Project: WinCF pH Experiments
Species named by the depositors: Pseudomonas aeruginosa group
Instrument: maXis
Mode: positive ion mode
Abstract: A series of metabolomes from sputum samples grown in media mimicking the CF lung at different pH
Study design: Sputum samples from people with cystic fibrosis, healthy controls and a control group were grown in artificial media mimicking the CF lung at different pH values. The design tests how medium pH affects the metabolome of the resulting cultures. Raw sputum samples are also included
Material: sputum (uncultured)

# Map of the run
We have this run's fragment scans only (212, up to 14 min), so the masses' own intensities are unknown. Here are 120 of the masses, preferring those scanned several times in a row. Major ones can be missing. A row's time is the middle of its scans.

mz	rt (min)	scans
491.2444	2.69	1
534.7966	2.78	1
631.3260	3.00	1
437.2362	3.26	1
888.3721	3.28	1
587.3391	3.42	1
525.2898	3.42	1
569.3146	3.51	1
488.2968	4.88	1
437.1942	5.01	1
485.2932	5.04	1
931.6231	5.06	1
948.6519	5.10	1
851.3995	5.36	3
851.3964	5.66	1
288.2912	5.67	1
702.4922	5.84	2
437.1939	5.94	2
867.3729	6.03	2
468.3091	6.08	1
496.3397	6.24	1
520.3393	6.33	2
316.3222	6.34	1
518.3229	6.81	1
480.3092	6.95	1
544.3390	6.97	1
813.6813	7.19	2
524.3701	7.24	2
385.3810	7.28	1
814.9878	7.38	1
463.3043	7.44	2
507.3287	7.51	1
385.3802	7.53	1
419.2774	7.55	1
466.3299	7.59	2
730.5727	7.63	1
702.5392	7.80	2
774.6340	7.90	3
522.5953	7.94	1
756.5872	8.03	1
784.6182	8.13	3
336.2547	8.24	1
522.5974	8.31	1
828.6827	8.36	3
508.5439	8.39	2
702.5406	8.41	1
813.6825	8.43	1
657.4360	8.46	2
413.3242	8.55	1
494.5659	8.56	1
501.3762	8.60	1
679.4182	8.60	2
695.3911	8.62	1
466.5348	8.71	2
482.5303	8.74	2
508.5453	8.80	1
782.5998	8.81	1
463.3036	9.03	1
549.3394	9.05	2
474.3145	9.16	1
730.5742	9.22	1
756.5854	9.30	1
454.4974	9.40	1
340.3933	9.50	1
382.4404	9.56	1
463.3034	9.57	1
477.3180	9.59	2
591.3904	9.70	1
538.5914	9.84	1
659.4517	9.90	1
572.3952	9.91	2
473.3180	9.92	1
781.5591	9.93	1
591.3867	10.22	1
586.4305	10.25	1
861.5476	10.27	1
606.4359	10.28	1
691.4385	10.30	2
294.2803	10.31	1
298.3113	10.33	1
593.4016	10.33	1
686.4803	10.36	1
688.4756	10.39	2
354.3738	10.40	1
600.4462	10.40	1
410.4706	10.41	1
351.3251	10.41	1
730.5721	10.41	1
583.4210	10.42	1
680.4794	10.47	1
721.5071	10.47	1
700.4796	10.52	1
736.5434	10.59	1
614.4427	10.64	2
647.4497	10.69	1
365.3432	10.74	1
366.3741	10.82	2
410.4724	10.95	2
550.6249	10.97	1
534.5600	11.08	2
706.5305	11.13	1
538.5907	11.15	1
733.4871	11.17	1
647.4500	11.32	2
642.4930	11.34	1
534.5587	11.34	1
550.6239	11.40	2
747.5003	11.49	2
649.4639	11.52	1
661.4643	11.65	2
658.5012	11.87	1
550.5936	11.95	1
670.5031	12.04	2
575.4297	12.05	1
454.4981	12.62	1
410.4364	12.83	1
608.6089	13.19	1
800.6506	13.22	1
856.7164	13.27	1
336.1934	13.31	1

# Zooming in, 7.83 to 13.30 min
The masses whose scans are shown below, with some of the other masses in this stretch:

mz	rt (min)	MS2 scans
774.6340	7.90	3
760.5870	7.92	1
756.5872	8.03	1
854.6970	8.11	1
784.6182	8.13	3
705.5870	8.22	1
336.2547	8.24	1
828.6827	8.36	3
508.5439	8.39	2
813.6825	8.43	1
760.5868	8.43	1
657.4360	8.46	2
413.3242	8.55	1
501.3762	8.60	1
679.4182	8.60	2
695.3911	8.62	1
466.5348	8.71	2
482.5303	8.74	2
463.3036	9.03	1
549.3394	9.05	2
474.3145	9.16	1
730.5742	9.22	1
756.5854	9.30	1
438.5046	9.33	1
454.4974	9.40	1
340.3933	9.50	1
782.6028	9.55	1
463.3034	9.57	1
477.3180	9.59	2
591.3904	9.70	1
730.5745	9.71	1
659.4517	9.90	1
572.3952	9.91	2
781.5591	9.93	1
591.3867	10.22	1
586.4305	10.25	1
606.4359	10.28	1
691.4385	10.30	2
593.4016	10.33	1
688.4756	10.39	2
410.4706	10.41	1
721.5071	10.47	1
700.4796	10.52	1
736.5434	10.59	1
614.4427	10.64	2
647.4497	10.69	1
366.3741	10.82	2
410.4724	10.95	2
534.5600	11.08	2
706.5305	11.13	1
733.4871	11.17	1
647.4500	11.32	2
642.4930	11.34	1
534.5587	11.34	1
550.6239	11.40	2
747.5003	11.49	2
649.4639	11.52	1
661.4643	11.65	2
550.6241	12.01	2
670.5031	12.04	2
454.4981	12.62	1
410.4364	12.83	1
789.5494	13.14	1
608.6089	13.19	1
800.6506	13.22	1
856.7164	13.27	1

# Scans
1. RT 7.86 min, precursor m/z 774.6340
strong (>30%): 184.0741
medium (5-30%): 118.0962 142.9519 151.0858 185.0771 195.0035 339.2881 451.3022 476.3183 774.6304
Level 3: PC O-36:1 | C44H88NO7P | [M+H]+.
Fragment ions:
  774.6304: C44H89NO7P+ precursor
  339.2881: C21H39O3+
  184.0741: C5H15NO4P+
  142.9519: C4O4P+

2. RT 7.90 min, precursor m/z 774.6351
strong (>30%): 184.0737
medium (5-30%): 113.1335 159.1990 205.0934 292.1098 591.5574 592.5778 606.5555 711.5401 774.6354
ether phosphatidylcholine; PC O-36:1; C44H88NO7P; [M+H]+.
Fragment ions:
  774.6354: C44H89NO7P+ precursor
  606.5555: C35H77NO4P+ loss of C9H12O3
  184.0737: C5H15NO4P+

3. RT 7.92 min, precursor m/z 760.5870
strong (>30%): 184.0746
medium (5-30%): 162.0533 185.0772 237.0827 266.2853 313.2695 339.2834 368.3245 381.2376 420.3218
Lipid: PC 34:1 (C42H82NO8P, [M+H]+).
Fragment ions:
  420.3218: C22H47NO4P+
  381.2376: C18H38O6P+
  266.2853: C18H36N+
  184.0746: C12H10NO+

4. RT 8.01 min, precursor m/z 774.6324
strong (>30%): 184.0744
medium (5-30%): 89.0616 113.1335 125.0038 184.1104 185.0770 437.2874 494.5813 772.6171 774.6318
ether phosphatidylcholine; PC O-36:1; C44H88NO7P; [M+H]+.
Fragment ions:
  774.6318: C44H89NO7P+ precursor
  184.1104: C6H19NO3P+

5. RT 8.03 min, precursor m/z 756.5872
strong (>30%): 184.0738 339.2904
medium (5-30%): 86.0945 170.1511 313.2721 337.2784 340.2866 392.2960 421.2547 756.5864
Precursor ion composition C43H83NO7P+; no structure assigned.
Fragment ions:
  756.5864: C43H83NO7P+ precursor
  392.2960: C27H38NO+
  339.2904: C21H39O3+
  313.2721: C19H37O3+
  184.0738: C5H15NO4P+

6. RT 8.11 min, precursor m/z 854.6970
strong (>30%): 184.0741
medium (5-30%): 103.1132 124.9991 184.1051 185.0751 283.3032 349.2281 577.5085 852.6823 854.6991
[M+H]+ of PC O-42:3, C50H96NO7P (rule-based lipid annotation).
Fragment ions:
  854.6991: C50H97NO7P+ precursor
  184.0741: C5H15NO4P+
  124.9991: C2H6O4P+

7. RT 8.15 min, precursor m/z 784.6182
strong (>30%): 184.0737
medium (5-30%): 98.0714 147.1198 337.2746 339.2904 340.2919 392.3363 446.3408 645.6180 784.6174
Level 4: C45H87NO7P+.
Fragment ions:
  784.6174: C45H87NO7P+ precursor
  645.6180: C43H81O3+ loss of C2H6NO4P
  446.3408: C24H49NO4P+
  339.2904: C21H39O3+
  337.2746: C21H37O3+
  184.0737: C5H15NO4P+

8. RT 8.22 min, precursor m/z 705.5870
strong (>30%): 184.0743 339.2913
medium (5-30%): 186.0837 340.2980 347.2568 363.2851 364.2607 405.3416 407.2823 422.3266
Level 3: SM 34:0;O2 | C39H81N2O6P | [M+H]+.
Fragment ions:
  347.2568: C22H35O3+
  340.2980: C24H38N+

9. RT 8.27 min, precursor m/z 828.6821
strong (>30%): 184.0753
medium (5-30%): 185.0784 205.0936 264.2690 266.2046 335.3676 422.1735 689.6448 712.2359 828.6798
A weak lead: PC O-40:2, C48H94NO7P, [M+H]+.
Fragment ions:
  828.6798: C48H95NO7P+ precursor
  689.6448: C45H85O4+ loss of C3H10NO3P
  335.3676: C24H47+
  264.2690: C18H34N+
  184.0753: C12H10NO+

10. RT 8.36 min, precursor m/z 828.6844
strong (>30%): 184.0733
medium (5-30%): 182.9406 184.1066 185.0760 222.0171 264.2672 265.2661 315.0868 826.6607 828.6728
[M+H]+ of PC O-40:2, C48H94NO7P (rule-based lipid annotation).
Fragment ions:
  264.2672: C18H34N+
  184.0733: C5H15NO4P+

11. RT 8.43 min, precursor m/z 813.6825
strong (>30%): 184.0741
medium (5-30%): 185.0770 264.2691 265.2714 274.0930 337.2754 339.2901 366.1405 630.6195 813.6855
SM 42:2;O2, C47H93N2O6P, [M+H]+; sphingomyelin by its class-specific fragments.
Fragment ions:
  813.6855: C47H94N2O6P+ precursor
  630.6195: C42H80NO2+ loss of C5H14NO4P
  264.2691: C18H34N+
  184.0741: C5H15NO4P+

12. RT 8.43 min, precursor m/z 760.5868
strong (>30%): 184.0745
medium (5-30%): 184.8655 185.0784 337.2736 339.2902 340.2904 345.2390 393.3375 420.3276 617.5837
[M+H]+ of PC 34:1, C42H82NO8P (rule-based lipid annotation). Only the total of carbons and double bonds is known.
Fragment ions:
  617.5837: C41H77O3+ loss of CH6NO5P
  393.3375: C25H45O3+
  339.2902: C21H39O3+
  337.2736: C21H37O3+

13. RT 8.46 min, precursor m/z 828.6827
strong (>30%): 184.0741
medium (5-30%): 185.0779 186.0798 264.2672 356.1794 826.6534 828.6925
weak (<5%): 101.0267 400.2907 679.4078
Level 3: PC O-40:2 | C48H94NO7P | [M+H]+. Only the total of carbons and double bonds is known.
Fragment ions:
  828.6925: C48H95NO7P+ precursor
  264.2672: C18H34N+
  184.0741: C5H15NO4P+

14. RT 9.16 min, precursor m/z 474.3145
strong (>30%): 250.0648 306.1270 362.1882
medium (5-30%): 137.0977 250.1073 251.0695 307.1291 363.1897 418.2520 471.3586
Mass differences fit C4H8 to 418.2520.

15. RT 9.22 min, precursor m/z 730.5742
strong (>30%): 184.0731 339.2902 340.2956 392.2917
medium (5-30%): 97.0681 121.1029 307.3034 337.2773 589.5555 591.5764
The ion is C41H81NO7P+. Class: Glycerophospholipids.
Fragment ions:
  589.5555: C39H73O3+ loss of C2H8NO4P
  339.2902: C21H39O3+
  337.2773: C24H35N+•
  184.0731: C5H15NO4P+

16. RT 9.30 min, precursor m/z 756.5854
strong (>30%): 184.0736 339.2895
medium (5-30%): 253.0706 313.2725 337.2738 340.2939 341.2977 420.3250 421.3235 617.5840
Ranked ion formulas (unconfirmed): C43H83NO7P+, score 0.26.

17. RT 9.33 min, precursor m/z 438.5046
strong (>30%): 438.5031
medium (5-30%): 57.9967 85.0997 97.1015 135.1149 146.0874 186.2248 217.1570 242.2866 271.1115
Ion formula probably C30H64N+. A better scan would help confirm this.

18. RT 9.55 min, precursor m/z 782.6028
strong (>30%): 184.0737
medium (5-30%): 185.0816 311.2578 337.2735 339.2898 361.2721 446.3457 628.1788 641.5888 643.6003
Ion formula probably C45H85NO7P+.
Fragment ions:
  643.6003: C43H79O3+ loss of C2H6NO4P
  641.5888: C43H77O3+ loss of C2H8NO4P
  361.2721: C23H37O3+
  339.2898: C21H39O3+
  337.2735: C21H37O3+
  311.2578: C19H35O3+
  185.0816: C9H13O4+
  184.0737: C5H15NO4P+

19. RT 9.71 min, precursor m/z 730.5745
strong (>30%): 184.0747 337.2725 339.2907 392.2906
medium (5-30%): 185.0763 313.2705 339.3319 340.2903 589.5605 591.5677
The ion is C41H81NO7P+.
Fragment ions:
  591.5677: C39H75O3+ loss of C2H6NO4P
  392.2906: C20H43NO4P+
  339.2907: C21H39O3+
  337.2725: C21H37O3+
  184.0747: C12H10NO+

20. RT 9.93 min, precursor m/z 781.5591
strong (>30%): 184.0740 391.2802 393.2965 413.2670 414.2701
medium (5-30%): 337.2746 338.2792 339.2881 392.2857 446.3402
Possibly a dimer of the ion at 391.2802.

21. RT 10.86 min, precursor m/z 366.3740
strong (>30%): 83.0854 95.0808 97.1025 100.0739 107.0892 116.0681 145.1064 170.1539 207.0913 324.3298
Low-mass fragments fit 83.0854 C6H11+.

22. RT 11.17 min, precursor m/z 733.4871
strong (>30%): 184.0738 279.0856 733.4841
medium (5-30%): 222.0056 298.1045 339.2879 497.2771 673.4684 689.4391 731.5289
Mass differences fit C2H4O2 to 673.4684.

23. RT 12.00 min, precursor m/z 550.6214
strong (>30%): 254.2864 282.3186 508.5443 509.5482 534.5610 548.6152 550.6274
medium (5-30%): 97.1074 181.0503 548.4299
No confident match or formula.

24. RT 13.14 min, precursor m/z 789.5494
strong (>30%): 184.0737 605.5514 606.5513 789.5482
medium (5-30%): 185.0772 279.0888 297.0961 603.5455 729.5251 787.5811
Mass differences fit C2H4O2 to 729.5251.

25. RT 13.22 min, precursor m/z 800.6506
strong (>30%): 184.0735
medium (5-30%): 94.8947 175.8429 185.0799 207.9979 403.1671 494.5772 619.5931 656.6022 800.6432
ether phosphatidylcholine; PC O-38:2; C46H90NO7P; [M+H]+.
Fragment ions:
  800.6432: C46H91NO7P+ precursor
  185.0799: C9H13O4+
  184.0735: C5H15NO4P+

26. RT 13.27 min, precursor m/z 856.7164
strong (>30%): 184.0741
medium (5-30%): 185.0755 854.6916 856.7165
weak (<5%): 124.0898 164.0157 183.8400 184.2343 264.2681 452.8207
[M+H]+ of PC O-42:2, C50H98NO7P (rule-based lipid annotation).
Fragment ions:
  856.7165: C50H99NO7P+ precursor
  184.0741: C5H15NO4P+

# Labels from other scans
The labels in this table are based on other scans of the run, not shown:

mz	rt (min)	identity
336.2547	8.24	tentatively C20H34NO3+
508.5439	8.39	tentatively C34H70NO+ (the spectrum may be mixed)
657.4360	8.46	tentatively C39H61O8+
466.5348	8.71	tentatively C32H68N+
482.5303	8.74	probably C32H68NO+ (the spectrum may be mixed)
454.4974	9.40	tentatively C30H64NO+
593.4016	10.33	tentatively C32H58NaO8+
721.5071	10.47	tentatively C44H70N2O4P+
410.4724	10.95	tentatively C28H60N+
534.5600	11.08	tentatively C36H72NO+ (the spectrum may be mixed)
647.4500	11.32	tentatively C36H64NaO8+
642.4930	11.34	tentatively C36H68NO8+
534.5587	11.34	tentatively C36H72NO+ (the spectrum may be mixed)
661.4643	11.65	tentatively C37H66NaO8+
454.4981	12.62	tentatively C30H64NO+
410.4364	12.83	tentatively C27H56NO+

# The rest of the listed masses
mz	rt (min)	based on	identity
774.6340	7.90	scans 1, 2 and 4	PC O-36:1, C44H88NO7P [M+H]+
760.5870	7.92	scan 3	PC 34:1, C42H82NO8P [M+H]+
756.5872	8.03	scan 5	C43H83NO7P+
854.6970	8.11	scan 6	PC O-42:3, C50H96NO7P [M+H]+
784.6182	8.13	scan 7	C45H87NO7P+
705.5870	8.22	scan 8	SM 34:0;O2, C39H81N2O6P [M+H]+
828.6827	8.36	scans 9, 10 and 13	PC O-40:2, C48H94NO7P [M+H]+
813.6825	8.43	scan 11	SM 42:2;O2, C47H93N2O6P [M+H]+
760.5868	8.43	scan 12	PC 34:1, C42H82NO8P [M+H]+
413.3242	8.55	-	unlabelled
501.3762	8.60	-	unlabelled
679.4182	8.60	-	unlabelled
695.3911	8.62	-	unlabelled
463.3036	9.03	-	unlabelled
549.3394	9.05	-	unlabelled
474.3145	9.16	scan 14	unlabelled
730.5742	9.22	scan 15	C41H81NO7P+
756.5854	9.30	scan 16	unlabelled
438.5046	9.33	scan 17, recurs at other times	tentatively C30H64N+ (perhaps background, or a peak's tail)
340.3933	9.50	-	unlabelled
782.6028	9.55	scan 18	tentatively C45H85NO7P+
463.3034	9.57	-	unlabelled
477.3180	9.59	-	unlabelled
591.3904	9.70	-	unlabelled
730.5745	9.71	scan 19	C41H81NO7P+
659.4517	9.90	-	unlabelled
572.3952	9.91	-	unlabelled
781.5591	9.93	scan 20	unlabelled
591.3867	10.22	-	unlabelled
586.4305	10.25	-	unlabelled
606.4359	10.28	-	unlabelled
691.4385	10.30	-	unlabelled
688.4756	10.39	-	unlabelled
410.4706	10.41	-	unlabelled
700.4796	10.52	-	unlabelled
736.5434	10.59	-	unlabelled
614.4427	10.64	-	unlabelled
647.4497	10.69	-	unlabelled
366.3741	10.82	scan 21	unlabelled
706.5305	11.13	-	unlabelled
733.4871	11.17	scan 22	unlabelled
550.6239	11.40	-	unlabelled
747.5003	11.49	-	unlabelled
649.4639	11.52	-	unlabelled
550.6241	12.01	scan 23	unlabelled
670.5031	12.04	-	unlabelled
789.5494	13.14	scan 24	unlabelled
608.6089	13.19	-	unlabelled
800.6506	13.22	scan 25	PC O-38:2, C46H90NO7P [M+H]+
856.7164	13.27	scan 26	PC O-42:2, C50H98NO7P [M+H]+